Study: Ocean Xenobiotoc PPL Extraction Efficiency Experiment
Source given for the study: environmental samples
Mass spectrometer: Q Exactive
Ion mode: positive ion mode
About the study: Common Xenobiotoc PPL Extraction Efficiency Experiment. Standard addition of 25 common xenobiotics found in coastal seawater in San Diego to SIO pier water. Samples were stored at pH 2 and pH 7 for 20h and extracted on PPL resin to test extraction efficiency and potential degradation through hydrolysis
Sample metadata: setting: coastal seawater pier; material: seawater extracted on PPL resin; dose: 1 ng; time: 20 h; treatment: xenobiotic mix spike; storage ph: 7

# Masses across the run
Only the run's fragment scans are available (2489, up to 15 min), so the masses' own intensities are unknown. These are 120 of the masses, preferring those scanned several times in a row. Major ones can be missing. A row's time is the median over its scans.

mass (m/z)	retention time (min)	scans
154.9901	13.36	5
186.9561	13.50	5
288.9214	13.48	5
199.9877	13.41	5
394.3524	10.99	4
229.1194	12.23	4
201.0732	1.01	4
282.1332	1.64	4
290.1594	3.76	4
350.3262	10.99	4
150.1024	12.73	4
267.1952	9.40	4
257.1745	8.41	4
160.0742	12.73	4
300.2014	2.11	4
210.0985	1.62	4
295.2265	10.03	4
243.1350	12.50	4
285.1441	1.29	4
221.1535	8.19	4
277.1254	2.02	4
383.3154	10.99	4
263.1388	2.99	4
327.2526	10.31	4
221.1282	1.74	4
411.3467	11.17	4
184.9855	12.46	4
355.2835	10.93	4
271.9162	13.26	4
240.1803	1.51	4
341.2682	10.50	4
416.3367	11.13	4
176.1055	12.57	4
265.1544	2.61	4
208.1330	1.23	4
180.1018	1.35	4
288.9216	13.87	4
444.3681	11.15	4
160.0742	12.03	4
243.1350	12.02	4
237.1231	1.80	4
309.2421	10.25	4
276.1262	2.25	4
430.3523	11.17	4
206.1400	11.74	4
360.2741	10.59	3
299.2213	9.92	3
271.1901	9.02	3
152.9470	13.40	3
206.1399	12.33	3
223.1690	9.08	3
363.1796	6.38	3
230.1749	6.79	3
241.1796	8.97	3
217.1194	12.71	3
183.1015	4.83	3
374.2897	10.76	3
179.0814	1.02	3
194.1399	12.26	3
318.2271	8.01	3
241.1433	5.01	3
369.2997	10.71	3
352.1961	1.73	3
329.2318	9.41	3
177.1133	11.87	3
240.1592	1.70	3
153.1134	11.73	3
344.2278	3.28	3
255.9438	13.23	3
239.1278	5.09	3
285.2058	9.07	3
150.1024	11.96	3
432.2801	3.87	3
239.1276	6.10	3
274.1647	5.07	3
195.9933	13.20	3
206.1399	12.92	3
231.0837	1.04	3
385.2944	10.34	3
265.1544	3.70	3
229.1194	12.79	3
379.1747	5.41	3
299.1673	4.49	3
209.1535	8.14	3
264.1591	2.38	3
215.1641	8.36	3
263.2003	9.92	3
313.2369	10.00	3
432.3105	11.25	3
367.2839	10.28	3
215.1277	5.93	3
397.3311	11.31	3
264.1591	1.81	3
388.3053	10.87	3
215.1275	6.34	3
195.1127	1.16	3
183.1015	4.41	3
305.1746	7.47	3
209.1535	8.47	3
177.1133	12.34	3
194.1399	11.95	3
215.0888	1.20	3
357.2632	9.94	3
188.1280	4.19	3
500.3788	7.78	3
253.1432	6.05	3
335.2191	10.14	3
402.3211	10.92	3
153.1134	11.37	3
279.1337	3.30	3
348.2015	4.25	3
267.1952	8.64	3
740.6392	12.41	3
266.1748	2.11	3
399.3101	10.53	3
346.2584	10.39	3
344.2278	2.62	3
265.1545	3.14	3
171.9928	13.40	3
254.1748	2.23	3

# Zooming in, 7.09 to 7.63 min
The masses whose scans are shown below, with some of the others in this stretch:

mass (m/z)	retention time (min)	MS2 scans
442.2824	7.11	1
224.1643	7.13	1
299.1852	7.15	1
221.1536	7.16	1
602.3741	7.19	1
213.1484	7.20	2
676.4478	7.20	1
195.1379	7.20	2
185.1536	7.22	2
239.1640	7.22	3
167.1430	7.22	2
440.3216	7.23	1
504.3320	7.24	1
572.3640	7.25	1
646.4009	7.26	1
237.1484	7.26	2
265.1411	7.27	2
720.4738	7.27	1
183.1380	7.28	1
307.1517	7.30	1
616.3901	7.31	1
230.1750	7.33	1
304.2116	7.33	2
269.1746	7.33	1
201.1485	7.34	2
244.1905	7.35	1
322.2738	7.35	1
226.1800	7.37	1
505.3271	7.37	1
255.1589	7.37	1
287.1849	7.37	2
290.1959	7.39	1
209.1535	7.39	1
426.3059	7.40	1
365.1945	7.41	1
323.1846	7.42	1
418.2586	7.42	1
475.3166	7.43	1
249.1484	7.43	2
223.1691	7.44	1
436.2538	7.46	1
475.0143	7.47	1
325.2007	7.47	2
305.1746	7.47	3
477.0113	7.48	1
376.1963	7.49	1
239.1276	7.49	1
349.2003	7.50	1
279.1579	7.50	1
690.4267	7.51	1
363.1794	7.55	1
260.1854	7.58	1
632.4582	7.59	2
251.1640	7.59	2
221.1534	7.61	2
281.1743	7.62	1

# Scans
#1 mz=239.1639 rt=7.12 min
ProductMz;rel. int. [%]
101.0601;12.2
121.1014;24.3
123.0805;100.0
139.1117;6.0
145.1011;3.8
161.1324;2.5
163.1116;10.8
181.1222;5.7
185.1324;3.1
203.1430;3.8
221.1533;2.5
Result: The ion is C14H23O3+. (p = 0.97).
Assigned peaks:
181.1222: C11H17O2+
163.1116: C11H15O+
139.1117: C9H15O+
101.0601: C5H9O2+

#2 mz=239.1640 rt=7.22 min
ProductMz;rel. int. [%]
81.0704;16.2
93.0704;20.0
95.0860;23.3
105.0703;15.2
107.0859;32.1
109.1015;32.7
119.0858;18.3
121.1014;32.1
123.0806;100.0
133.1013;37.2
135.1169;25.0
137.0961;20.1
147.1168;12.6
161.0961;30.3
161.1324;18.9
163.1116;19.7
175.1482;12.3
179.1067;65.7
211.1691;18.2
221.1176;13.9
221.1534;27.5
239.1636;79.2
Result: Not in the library, but it fragments like Walleminone (C=C1CC(O)C(O)C(C)C(=O)CC2C1CC2(C)C) offset by -14.0157 = -CH2. That gives C14H22O3 ([M+H]+). The link is tentative.
Assigned peaks:
239.1636: C14H23O3+ precursor
221.1534: C14H21O2+
179.1067: C11H15O2+
175.1482: C13H19+
163.1116: C11H15O+
161.1324: C12H17+
161.0961: C11H13O+
147.1168: C11H15+
137.0961: C9H13O+
135.1169: C10H15+
119.0858: C9H11+
109.1015: C8H13+
107.0859: C8H11+
105.0703: C8H9+
95.0860: C7H11+
93.0704: C7H9+
81.0704: C6H9+

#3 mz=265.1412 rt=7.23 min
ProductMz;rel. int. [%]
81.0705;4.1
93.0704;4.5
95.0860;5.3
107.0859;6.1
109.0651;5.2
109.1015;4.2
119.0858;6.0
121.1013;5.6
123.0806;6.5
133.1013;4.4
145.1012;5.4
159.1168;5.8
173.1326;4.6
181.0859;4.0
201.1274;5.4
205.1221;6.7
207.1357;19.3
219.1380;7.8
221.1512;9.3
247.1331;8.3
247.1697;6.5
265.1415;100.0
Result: Ion C13H22NaO4+, likely [M+Na]+ of C13H22O4; structure open. This ion alone may not settle the call. (p = 0.75).
Assigned peaks:
265.1415: C13H22NaO4+ precursor
221.1512: C12H22NaO2+
207.1357: C11H20NaO2+
205.1221: C13H17O2+
181.0859: C10H13O3+
173.1326: C13H17+
159.1168: C12H15+
145.1012: C11H13+
119.0858: C9H11+
109.1015: C8H13+
109.0651: C7H9O+
107.0859: C8H11+
95.0860: C7H11+
93.0704: C7H9+
81.0705: C6H9+

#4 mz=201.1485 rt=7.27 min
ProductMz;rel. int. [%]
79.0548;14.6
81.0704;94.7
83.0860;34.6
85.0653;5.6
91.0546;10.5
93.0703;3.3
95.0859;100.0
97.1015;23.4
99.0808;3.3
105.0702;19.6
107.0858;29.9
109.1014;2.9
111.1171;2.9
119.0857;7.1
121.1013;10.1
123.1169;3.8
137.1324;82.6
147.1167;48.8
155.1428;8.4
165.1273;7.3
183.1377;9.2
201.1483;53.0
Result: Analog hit: Brassylic acid | O=C(O)CCCCCCCCCCCC(=O)O | [M+H-H2O]+ | delta -26.0157 | -C2H2. Ion formula C11H21O3+. The link is tentative.
Assigned peaks:
201.1483: C11H21O3+ precursor
183.1377: C11H19O2+
165.1273: C11H17O+
155.1428: C10H19O+
147.1167: C11H15+
137.1324: C10H17+
123.1169: C9H15+
119.0857: C9H11+
111.1171: C8H15+
109.1014: C8H13+
107.0858: C8H11+
105.0702: C8H9+
99.0808: C6H11O+
97.1015: C7H13+
95.0859: C7H11+
93.0703: C7H9+
91.0546: C7H7+
85.0653: C5H9O+
83.0860: C6H11+
81.0704: C6H9+
79.0548: C6H7+

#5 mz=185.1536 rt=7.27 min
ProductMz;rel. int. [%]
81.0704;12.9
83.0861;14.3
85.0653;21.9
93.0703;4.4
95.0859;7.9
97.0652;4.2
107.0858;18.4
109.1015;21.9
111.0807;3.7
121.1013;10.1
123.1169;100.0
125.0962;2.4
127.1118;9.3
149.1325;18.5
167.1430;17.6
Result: The ion is C11H21O2+. (p = 1.00).
Assigned peaks:
167.1430: C11H19O+
149.1325: C11H17+
127.1118: C8H15O+
123.1169: C9H15+
109.1015: C8H13+
107.0858: C8H11+
97.0652: C6H9O+
95.0859: C7H11+
93.0703: C7H9+
85.0653: C5H9O+
83.0861: C6H11+
81.0704: C6H9+

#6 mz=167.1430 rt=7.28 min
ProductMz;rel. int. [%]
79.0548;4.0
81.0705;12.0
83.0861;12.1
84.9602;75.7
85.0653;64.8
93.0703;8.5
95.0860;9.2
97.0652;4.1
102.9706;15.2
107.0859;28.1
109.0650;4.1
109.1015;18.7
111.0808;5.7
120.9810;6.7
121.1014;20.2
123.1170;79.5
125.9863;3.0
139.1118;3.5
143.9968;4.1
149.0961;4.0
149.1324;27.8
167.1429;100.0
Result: The ion is C11H19O+. (p = 1.00).
Ranked candidates for C11H18O [M+H]+:
2,6,6-Trimethyl-1-cyclohexene-1-acetaldehyde, CC1=C(CC=O)C(C)(C)CCC1, p=0.24
something else, p=0.76
Assigned peaks:
167.1429: C11H19O+ precursor
149.1324: C11H17+
139.1118: C9H15O+
123.1170: C9H15+
111.0808: C7H11O+
109.1015: C8H13+
109.0650: C7H9O+
107.0859: C8H11+
97.0652: C6H9O+
95.0860: C7H11+
93.0703: C7H9+
85.0653: C5H9O+
83.0861: C6H11+
81.0705: C6H9+
79.0548: C6H7+

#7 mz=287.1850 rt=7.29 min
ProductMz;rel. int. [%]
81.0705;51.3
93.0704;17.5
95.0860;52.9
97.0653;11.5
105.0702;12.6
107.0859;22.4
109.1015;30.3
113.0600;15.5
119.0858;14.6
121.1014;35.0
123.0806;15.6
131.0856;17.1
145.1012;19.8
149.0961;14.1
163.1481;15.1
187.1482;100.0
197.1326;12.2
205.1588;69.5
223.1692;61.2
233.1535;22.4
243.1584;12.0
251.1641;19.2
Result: Ion C15H27O5+, likely [M+H]+ of C15H26O5; structure open. (p = 0.99).
Assigned peaks:
251.1641: C15H23O3+
233.1535: C15H21O2+
223.1692: C14H23O2+
205.1588: C14H21O+
197.1326: C15H17+
187.1482: C14H19+
163.1481: C12H19+
149.0961: C10H13O+
145.1012: C11H13+
131.0856: C10H11+
119.0858: C9H11+
113.0600: C6H9O2+
109.1015: C8H13+
107.0859: C8H11+
105.0702: C8H9+
97.0653: C6H9O+
95.0860: C7H11+
93.0704: C7H9+
81.0705: C6H9+

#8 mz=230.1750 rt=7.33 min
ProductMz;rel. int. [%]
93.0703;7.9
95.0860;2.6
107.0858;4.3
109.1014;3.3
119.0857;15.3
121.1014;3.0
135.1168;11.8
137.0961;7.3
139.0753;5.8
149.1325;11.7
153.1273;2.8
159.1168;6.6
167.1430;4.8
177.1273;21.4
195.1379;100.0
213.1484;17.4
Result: Ion C12H24NO3+, likely [M+NH4]+ of C12H20O3; structure open. (p = 0.95).
Assigned peaks:
213.1484: C12H21O3+
195.1379: C12H19O2+
177.1273: C12H17O+
167.1430: C11H19O+
159.1168: C12H15+
149.1325: C11H17+
137.0961: C9H13O+
135.1168: C10H15+
119.0857: C9H11+
107.0858: C8H11+
93.0703: C7H9+

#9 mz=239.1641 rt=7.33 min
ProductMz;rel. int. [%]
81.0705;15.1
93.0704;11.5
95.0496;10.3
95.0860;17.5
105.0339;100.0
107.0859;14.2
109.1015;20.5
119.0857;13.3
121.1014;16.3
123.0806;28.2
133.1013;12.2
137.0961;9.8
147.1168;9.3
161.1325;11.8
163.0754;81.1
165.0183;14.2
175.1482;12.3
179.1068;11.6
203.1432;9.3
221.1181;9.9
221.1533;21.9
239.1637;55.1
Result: The ion is C14H23O3+. Possibly formed in the source. (p = 1.00).
Assigned peaks:
239.1637: C14H23O3+ precursor
221.1533: C14H21O2+
203.1432: C14H19O+
179.1068: C11H15O2+
175.1482: C13H19+
161.1325: C12H17+
147.1168: C11H15+
137.0961: C9H13O+
119.0857: C9H11+
109.1015: C8H13+
107.0859: C8H11+
105.0339: C7H5O+
95.0860: C7H11+
95.0496: C6H7O+
93.0704: C7H9+
81.0705: C6H9+

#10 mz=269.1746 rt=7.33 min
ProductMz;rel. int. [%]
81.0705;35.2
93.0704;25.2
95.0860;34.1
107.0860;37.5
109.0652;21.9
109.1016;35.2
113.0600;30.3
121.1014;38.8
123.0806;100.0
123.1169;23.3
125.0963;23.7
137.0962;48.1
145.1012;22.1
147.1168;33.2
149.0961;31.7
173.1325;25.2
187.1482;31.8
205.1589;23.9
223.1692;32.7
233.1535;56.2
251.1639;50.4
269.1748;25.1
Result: Comes out with scan 7, and the two masses fit one molecule, C15H26O5, as [M+H]+ there and [M+H-H2O]+ here. The ion is then C15H25O4+.
Assigned peaks:
269.1748: C15H25O4+ precursor
251.1639: C15H23O3+
233.1535: C15H21O2+
223.1692: C14H23O2+
205.1589: C14H21O+
187.1482: C14H19+
173.1325: C13H17+
149.0961: C10H13O+
147.1168: C11H15+
145.1012: C11H13+
137.0962: C9H13O+
125.0963: C8H13O+
123.1169: C9H15+
113.0600: C6H9O2+
109.1016: C8H13+
109.0652: C7H9O+
107.0860: C8H11+
95.0860: C7H11+
93.0704: C7H9+
81.0705: C6H9+

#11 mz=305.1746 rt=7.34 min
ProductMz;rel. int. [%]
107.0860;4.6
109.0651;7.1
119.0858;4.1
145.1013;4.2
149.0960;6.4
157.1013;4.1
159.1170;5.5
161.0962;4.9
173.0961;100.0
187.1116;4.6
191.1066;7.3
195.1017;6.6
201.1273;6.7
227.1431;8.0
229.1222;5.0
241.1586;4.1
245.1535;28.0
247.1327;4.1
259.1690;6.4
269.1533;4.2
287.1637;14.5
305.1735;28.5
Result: The ion is C18H25O4+. (p = 1.00).
Assigned peaks:
305.1735: C18H25O4+ precursor
269.1533: C18H21O2+
259.1690: C17H23O2+
247.1327: C15H19O3+
245.1535: C16H21O2+
241.1586: C17H21O+
229.1222: C15H17O2+
227.1431: C16H19O+
201.1273: C14H17O+
195.1017: C11H15O3+
191.1066: C12H15O2+
187.1116: C13H15O+
173.0961: C12H13O+
161.0962: C11H13O+
159.1170: C12H15+
157.1013: C12H13+
149.0960: C10H13O+
145.1013: C11H13+
119.0858: C9H11+
109.0651: C7H9O+
107.0860: C8H11+

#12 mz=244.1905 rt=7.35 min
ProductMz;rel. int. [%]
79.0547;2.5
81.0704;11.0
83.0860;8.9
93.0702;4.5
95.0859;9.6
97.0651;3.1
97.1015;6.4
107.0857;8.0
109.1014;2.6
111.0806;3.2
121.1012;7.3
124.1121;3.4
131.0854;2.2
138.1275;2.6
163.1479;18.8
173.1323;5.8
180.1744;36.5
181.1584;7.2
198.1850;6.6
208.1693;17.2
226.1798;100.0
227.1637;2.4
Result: Ion C13H26NO3+, likely [M+H]+ of C13H25NO3; structure open. (p = 0.99).
Ranked candidates for C13H25NO3 [M+H]+:
13-amino-13-oxotridecanoic acid, NC(=O)CCCCCCCCCCCC(=O)O (in silico), p=0.21
something else, p=0.79
Assigned peaks:
226.1798: C13H24NO2+
208.1693: C13H22NO+
198.1850: C12H24NO+
181.1584: C12H21O+
180.1744: C12H22N+
173.1323: C13H17+
163.1479: C12H19+
107.0857: C8H11+
97.1015: C7H13+
95.0859: C7H11+
93.0702: C7H9+
83.0860: C6H11+
81.0704: C6H9+

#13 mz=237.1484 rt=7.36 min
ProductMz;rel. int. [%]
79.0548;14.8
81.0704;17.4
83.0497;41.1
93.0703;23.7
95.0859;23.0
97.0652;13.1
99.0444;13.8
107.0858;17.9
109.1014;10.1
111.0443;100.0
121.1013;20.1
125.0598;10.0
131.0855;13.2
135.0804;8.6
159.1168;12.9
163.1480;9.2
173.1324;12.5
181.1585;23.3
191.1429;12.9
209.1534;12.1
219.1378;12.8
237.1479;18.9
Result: The ion is C14H21O3+. (p = 1.00).
Assigned peaks:
237.1479: C14H21O3+ precursor
219.1378: C14H19O2+
209.1534: C13H21O2+
191.1429: C13H19O+
181.1585: C12H21O+
173.1324: C13H17+
163.1480: C12H19+
159.1168: C12H15+
135.0804: C9H11O+
131.0855: C10H11+
125.0598: C7H9O2+
111.0443: C6H7O2+
109.1014: C8H13+
107.0858: C8H11+
99.0444: C5H7O2+
97.0652: C6H9O+
95.0859: C7H11+
93.0703: C7H9+
83.0497: C5H7O+
81.0704: C6H9+
79.0548: C6H7+

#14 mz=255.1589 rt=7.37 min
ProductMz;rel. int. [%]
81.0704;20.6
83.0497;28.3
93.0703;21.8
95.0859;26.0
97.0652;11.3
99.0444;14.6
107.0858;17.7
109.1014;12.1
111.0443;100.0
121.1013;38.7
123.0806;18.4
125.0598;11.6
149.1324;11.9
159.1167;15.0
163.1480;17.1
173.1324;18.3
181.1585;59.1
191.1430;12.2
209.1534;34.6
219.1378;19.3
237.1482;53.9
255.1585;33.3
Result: The ion is C14H23O4+. (p = 1.00).
Assigned peaks:
255.1585: C14H23O4+ precursor
237.1482: C14H21O3+
219.1378: C14H19O2+
209.1534: C13H21O2+
191.1430: C13H19O+
181.1585: C12H21O+
173.1324: C13H17+
163.1480: C12H19+
159.1167: C12H15+
149.1324: C11H17+
125.0598: C7H9O2+
111.0443: C6H7O2+
109.1014: C8H13+
107.0858: C8H11+
99.0444: C5H7O2+
97.0652: C6H9O+
95.0859: C7H11+
93.0703: C7H9+
83.0497: C5H7O+
81.0704: C6H9+

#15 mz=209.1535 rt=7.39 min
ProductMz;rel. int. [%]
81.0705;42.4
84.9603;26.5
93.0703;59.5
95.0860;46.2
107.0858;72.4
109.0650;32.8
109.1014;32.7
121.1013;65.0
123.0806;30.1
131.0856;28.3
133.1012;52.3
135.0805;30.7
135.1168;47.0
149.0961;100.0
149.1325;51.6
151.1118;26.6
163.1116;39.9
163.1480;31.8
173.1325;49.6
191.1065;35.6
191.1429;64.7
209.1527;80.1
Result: The ion is C13H21O2+. (p = 1.00).
Assigned peaks:
209.1527: C13H21O2+ precursor
191.1429: C13H19O+
173.1325: C13H17+
163.1480: C12H19+
163.1116: C11H15O+
151.1118: C10H15O+
149.1325: C11H17+
149.0961: C10H13O+
135.1168: C10H15+
135.0805: C9H11O+
131.0856: C10H11+
109.1014: C8H13+
109.0650: C7H9O+
107.0858: C8H11+
95.0860: C7H11+
93.0703: C7H9+
81.0705: C6H9+

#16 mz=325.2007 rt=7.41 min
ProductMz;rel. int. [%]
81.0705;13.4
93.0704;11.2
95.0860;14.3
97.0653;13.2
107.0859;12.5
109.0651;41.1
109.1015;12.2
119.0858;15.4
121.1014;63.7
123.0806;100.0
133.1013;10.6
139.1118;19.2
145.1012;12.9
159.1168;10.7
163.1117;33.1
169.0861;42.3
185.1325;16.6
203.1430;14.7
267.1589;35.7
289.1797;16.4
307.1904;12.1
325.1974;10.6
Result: The ion is C18H29O5+. (p = 0.99).
Assigned peaks:
307.1904: C18H27O4+
289.1797: C18H25O3+
267.1589: C15H23O4+
203.1430: C14H19O+
169.0861: C9H13O3+
163.1117: C11H15O+
159.1168: C12H15+
145.1012: C11H13+
139.1118: C9H15O+
119.0858: C9H11+
109.1015: C8H13+
109.0651: C7H9O+
107.0859: C8H11+
97.0653: C6H9O+
95.0860: C7H11+
93.0704: C7H9+
81.0705: C6H9+

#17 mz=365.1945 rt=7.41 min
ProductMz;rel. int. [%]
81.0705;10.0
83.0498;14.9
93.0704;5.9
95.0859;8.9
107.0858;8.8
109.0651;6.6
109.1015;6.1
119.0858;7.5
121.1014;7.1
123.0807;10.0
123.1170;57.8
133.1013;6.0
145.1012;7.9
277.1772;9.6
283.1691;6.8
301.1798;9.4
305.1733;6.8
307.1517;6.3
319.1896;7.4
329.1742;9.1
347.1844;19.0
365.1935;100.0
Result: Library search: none. Formula: undetermined. Neutral losses: H2O to 347.1844, 2 H2O to 329.1742, CH2O2 to 319.1896, CH2O2 + H2O to 301.1798. Fragments with one fitting formula: 145.1012 C11H13+, 123.1170 C9H15+, 119.0858 C9H11+, 109.1015 C8H13+, 109.0651 C7H9O+, 107.0858 C8H11+, 95.0859 C7H11+, 93.0704 C7H9+, 83.0498 C5H7O+, 81.0705 C6H9+.

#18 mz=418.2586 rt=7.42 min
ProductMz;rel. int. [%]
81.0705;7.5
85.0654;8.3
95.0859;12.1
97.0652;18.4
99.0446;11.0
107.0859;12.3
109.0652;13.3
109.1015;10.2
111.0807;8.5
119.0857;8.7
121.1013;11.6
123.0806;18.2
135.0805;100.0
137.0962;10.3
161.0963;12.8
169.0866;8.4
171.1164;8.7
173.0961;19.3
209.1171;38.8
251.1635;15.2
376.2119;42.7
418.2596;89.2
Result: Ion formula probably C24H36NO5+. The call may need more than this one scan. (p = 0.78).
Assigned peaks:
418.2596: C24H36NO5+ precursor
376.2119: C21H30NO5+
209.1171: C12H17O3+
173.0961: C12H13O+
171.1164: C13H15+
169.0866: C9H13O3+
161.0963: C11H13O+
137.0962: C9H13O+
135.0805: C9H11O+
119.0857: C9H11+
111.0807: C7H11O+
109.1015: C8H13+
109.0652: C7H9O+
107.0859: C8H11+
99.0446: C5H7O2+
97.0652: C6H9O+
95.0859: C7H11+
85.0654: C5H9O+
81.0705: C6H9+

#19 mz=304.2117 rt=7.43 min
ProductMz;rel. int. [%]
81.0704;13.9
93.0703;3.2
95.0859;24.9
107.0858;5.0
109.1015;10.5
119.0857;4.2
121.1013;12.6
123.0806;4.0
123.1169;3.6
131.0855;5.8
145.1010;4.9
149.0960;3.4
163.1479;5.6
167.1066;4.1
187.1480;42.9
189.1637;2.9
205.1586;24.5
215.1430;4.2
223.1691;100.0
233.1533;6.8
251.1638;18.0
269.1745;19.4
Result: Appears at about the same time as scan 7, and the two masses fit one molecule, C15H26O5, as [M+H]+ there and [M+NH4]+ here. So this ion is probably C15H30NO5+.
Assigned peaks:
269.1745: C15H25O4+
251.1638: C15H23O3+
233.1533: C15H21O2+
223.1691: C14H23O2+
215.1430: C15H19O+
205.1586: C14H21O+
187.1480: C14H19+
167.1066: C10H15O2+
163.1479: C12H19+
145.1010: C11H13+
131.0855: C10H11+
119.0857: C9H11+
109.1015: C8H13+
107.0858: C8H11+
95.0859: C7H11+
81.0704: C6H9+

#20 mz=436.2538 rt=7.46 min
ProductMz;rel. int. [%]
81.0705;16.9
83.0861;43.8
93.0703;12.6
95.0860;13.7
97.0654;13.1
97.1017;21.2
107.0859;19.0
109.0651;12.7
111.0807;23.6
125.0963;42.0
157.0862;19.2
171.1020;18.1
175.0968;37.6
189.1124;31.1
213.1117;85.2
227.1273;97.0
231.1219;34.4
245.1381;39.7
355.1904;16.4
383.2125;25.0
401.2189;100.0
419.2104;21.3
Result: Ion formula probably C20H38NO9+.
Assigned peaks:
401.2189: C20H33O8+
245.1381: C12H21O5+
227.1273: C12H19O4+
213.1117: C11H17O4+
189.1124: C9H17O4+
175.0968: C8H15O4+
171.1020: C9H15O3+
157.0862: C8H13O3+
125.0963: C8H13O+
111.0807: C7H11O+
109.0651: C7H9O+
107.0859: C8H11+
97.1017: C7H13+
97.0654: C6H9O+
95.0860: C7H11+
93.0703: C7H9+
83.0861: C6H11+
81.0705: C6H9+

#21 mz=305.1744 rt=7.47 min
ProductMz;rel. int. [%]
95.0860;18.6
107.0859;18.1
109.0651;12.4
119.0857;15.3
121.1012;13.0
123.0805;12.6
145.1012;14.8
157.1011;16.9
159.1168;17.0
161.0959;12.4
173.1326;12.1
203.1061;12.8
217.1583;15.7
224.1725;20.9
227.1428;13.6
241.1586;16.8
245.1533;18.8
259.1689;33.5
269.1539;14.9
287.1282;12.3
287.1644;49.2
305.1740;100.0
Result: The ion is C18H25O4+. (p = 1.00).
Assigned peaks:
305.1740: C18H25O4+ precursor
287.1644: C18H23O3+
269.1539: C18H21O2+
259.1689: C17H23O2+
245.1533: C16H21O2+
241.1586: C17H21O+
227.1428: C16H19O+
217.1583: C15H21O+
203.1061: C13H15O2+
173.1326: C13H17+
161.0959: C11H13O+
159.1168: C12H15+
157.1011: C12H13+
145.1012: C11H13+
119.0857: C9H11+
109.0651: C7H9O+
107.0859: C8H11+
95.0860: C7H11+

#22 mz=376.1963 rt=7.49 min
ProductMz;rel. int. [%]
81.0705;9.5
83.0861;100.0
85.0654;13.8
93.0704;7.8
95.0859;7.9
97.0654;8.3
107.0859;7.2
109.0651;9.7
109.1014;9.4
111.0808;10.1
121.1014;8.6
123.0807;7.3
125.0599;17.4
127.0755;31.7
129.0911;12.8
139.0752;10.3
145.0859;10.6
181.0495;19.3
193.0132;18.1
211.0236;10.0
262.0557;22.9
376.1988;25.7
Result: Ion formula probably C17H30NO8+. The call may need more than this one scan. (p = 0.59).
Assigned peaks:
376.1988: C17H30NO8+ precursor
262.0557: C9H12NO8+
193.0132: C9H5O5+
181.0495: C9H9O4+
145.0859: C7H13O3+
139.0752: C8H11O2+
129.0911: C7H13O2+
127.0755: C7H11O2+
125.0599: C7H9O2+
111.0808: C7H11O+
109.1014: C8H13+
109.0651: C7H9O+
107.0859: C8H11+
97.0654: C6H9O+
95.0859: C7H11+
93.0704: C7H9+
85.0654: C5H9O+
83.0861: C6H11+
81.0705: C6H9+

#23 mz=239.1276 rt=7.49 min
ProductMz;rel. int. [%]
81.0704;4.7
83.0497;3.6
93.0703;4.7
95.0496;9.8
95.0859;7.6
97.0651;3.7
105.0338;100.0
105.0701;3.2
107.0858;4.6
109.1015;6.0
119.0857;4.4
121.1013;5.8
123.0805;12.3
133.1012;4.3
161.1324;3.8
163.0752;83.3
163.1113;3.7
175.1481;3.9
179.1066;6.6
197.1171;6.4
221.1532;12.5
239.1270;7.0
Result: Ion C13H19O4+, likely [M+H]+ of C13H18O4; structure open. (p = 0.94). Class: Benzene and substituted derivatives.
Assigned peaks:
239.1270: C13H19O4+ precursor
197.1171: C11H17O3+
179.1066: C11H15O2+
163.0752: C10H11O2+
119.0857: C9H11+
109.1015: C8H13+
107.0858: C8H11+
105.0338: C7H5O+
95.0859: C7H11+
95.0496: C6H7O+
93.0703: C7H9+
81.0704: C6H9+

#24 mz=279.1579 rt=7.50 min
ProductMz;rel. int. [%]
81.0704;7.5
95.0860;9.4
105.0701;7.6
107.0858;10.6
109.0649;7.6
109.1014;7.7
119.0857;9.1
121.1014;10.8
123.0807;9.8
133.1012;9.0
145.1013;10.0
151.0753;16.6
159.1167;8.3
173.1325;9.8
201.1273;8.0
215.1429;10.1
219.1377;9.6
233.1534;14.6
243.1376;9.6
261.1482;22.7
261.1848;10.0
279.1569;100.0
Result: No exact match. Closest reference: artemisinin, CC1CCC2C(C)C(=O)OC3OC4(C)CCC1C32OO4 ([M+H-H2O]+ 265.1434), shifted by +14.0157 (+CH2). That gives C16H23O4+. Treat the relationship as a lead only.
Assigned peaks:
279.1569: C16H23O4+ precursor
261.1482: C16H21O3+
243.1376: C16H19O2+
233.1534: C15H21O2+
219.1377: C14H19O2+
215.1429: C15H19O+
201.1273: C14H17O+
173.1325: C13H17+
159.1167: C12H15+
151.0753: C9H11O2+
145.1013: C11H13+
119.0857: C9H11+
109.1014: C8H13+
109.0649: C7H9O+
107.0858: C8H11+
105.0701: C8H9+
95.0860: C7H11+
81.0704: C6H9+

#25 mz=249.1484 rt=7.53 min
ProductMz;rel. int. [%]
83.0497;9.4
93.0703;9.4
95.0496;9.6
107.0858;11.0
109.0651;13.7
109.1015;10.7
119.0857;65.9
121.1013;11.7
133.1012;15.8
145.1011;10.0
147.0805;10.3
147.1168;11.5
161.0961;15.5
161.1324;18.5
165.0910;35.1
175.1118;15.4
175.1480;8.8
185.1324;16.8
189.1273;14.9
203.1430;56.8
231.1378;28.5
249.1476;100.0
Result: Ion C15H21O3+, likely [M+H]+ of C15H20O3; structure open. (p = 0.79).
Assigned peaks:
249.1476: C15H21O3+ precursor
231.1378: C15H19O2+
203.1430: C14H19O+
189.1273: C13H17O+
185.1324: C14H17+
175.1480: C13H19+
175.1118: C12H15O+
165.0910: C10H13O2+
161.1324: C12H17+
161.0961: C11H13O+
147.1168: C11H15+
147.0805: C10H11O+
145.1011: C11H13+
119.0857: C9H11+
109.1015: C8H13+
109.0651: C7H9O+
107.0858: C8H11+
95.0496: C6H7O+
93.0703: C7H9+
83.0497: C5H7O+

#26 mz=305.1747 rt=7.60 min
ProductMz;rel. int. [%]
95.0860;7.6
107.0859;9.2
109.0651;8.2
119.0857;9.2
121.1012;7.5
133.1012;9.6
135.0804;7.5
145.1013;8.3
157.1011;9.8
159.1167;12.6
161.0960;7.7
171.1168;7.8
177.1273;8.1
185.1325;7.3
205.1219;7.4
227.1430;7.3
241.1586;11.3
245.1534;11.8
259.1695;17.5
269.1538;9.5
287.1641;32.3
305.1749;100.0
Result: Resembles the [M+H]+ spectrum of parthenolide (C=C1C(=O)OC2C1CCC(C)=CCCC1(C)OC21, m/z 249.1485); the precursor differs by +C3H4O. Ion C18H25O4+, neutral C18H24O4. Treat the relationship as a lead only.
Assigned peaks:
305.1749: C18H25O4+ precursor
287.1641: C18H23O3+
269.1538: C18H21O2+
259.1695: C17H23O2+
245.1534: C16H21O2+
241.1586: C17H21O+
227.1430: C16H19O+
185.1325: C14H17+
177.1273: C12H17O+
171.1168: C13H15+
161.0960: C11H13O+
159.1167: C12H15+
157.1011: C12H13+
145.1013: C11H13+
135.0804: C9H11O+
119.0857: C9H11+
109.0651: C7H9O+
107.0859: C8H11+
95.0860: C7H11+

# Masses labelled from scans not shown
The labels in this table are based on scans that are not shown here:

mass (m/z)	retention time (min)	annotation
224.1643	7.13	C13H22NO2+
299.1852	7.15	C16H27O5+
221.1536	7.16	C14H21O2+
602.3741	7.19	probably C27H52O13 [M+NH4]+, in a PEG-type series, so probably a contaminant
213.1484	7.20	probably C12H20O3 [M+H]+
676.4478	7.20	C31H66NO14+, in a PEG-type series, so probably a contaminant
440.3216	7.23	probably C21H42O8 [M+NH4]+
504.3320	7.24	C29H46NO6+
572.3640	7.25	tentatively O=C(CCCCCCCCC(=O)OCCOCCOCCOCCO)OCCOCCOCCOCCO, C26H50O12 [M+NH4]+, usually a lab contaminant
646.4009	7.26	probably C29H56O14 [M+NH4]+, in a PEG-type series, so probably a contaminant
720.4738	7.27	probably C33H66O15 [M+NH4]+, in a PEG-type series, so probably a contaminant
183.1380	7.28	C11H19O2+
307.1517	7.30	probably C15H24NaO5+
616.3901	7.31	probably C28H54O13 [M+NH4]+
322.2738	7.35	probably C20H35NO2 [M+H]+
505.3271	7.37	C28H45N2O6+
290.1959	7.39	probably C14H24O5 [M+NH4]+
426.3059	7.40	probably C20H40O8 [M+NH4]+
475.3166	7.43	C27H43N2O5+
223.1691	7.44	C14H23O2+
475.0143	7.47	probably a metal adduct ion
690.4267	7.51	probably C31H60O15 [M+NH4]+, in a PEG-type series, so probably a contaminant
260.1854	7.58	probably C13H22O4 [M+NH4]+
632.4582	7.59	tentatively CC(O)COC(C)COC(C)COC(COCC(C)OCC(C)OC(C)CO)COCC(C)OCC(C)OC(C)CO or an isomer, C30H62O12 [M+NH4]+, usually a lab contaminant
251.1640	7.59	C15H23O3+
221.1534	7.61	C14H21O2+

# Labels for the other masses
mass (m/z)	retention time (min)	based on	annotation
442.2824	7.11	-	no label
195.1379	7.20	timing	probably [M+H-H2O]+ of the molecule that gives 213.1484 (C12H20O3)
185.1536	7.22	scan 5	C11H21O2+
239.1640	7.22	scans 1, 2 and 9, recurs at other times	probably C14H22O3 [M+H]+ (perhaps background, or a peak's tail)
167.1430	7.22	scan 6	C11H19O+
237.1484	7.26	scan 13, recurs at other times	C14H21O3+ (perhaps background, or a peak's tail)
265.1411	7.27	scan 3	probably C13H22O4 [M+Na]+
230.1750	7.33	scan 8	probably C12H20O3 [M+NH4]+
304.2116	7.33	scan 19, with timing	probably [M+NH4]+ of the molecule that gives 287.1849 (C15H26O5)
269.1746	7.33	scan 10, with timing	probably [M+H-H2O]+ of the molecule that gives 287.1849 (C15H26O5)
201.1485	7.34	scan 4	C11H21O3+
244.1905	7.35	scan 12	probably C13H25NO3 [M+H]+
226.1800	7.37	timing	probably [M+H-H2O]+ of the molecule that gives 244.1905 (C13H25NO3)
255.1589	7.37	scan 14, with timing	probably [M+H-H2O]+ of the molecule that gives 290.1959 (C14H24O5)
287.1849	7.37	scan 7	probably C15H26O5 [M+H]+
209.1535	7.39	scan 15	C13H21O2+
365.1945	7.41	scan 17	no label
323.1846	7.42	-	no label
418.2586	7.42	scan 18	tentatively C24H36NO5+
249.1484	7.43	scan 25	probably C15H20O3 [M+H]+
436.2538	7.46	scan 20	tentatively C20H38NO9+
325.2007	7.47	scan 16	C18H29O5+
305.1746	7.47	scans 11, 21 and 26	probably C18H24O4 [M+H]+
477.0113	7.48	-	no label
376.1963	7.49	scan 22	tentatively C17H30NO8+
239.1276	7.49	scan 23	probably C13H18O4 [M+H]+
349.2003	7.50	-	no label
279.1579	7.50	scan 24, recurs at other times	C16H23O4+ (perhaps background, or a peak's tail)
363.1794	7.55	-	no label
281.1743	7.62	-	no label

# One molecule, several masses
- At 7.20 min, 2 masses probably come from one molecule, C12H20O3: 213.1484 [M+H]+ and 195.1379 [M+H-H2O]+.
- At 7.35 min, 2 masses probably come from one molecule, C13H25NO3: 244.1905 [M+H]+ and 226.1800 [M+H-H2O]+.
- At 7.37 min, 3 masses probably come from one molecule, C15H26O5: 287.1849 [M+H]+, 304.2116 [M+NH4]+ and 269.1746 [M+H-H2O]+.
- At 7.39 min, 2 masses probably come from one molecule, C14H24O5: 290.1959 [M+NH4]+ and 255.1589 [M+H-H2O]+.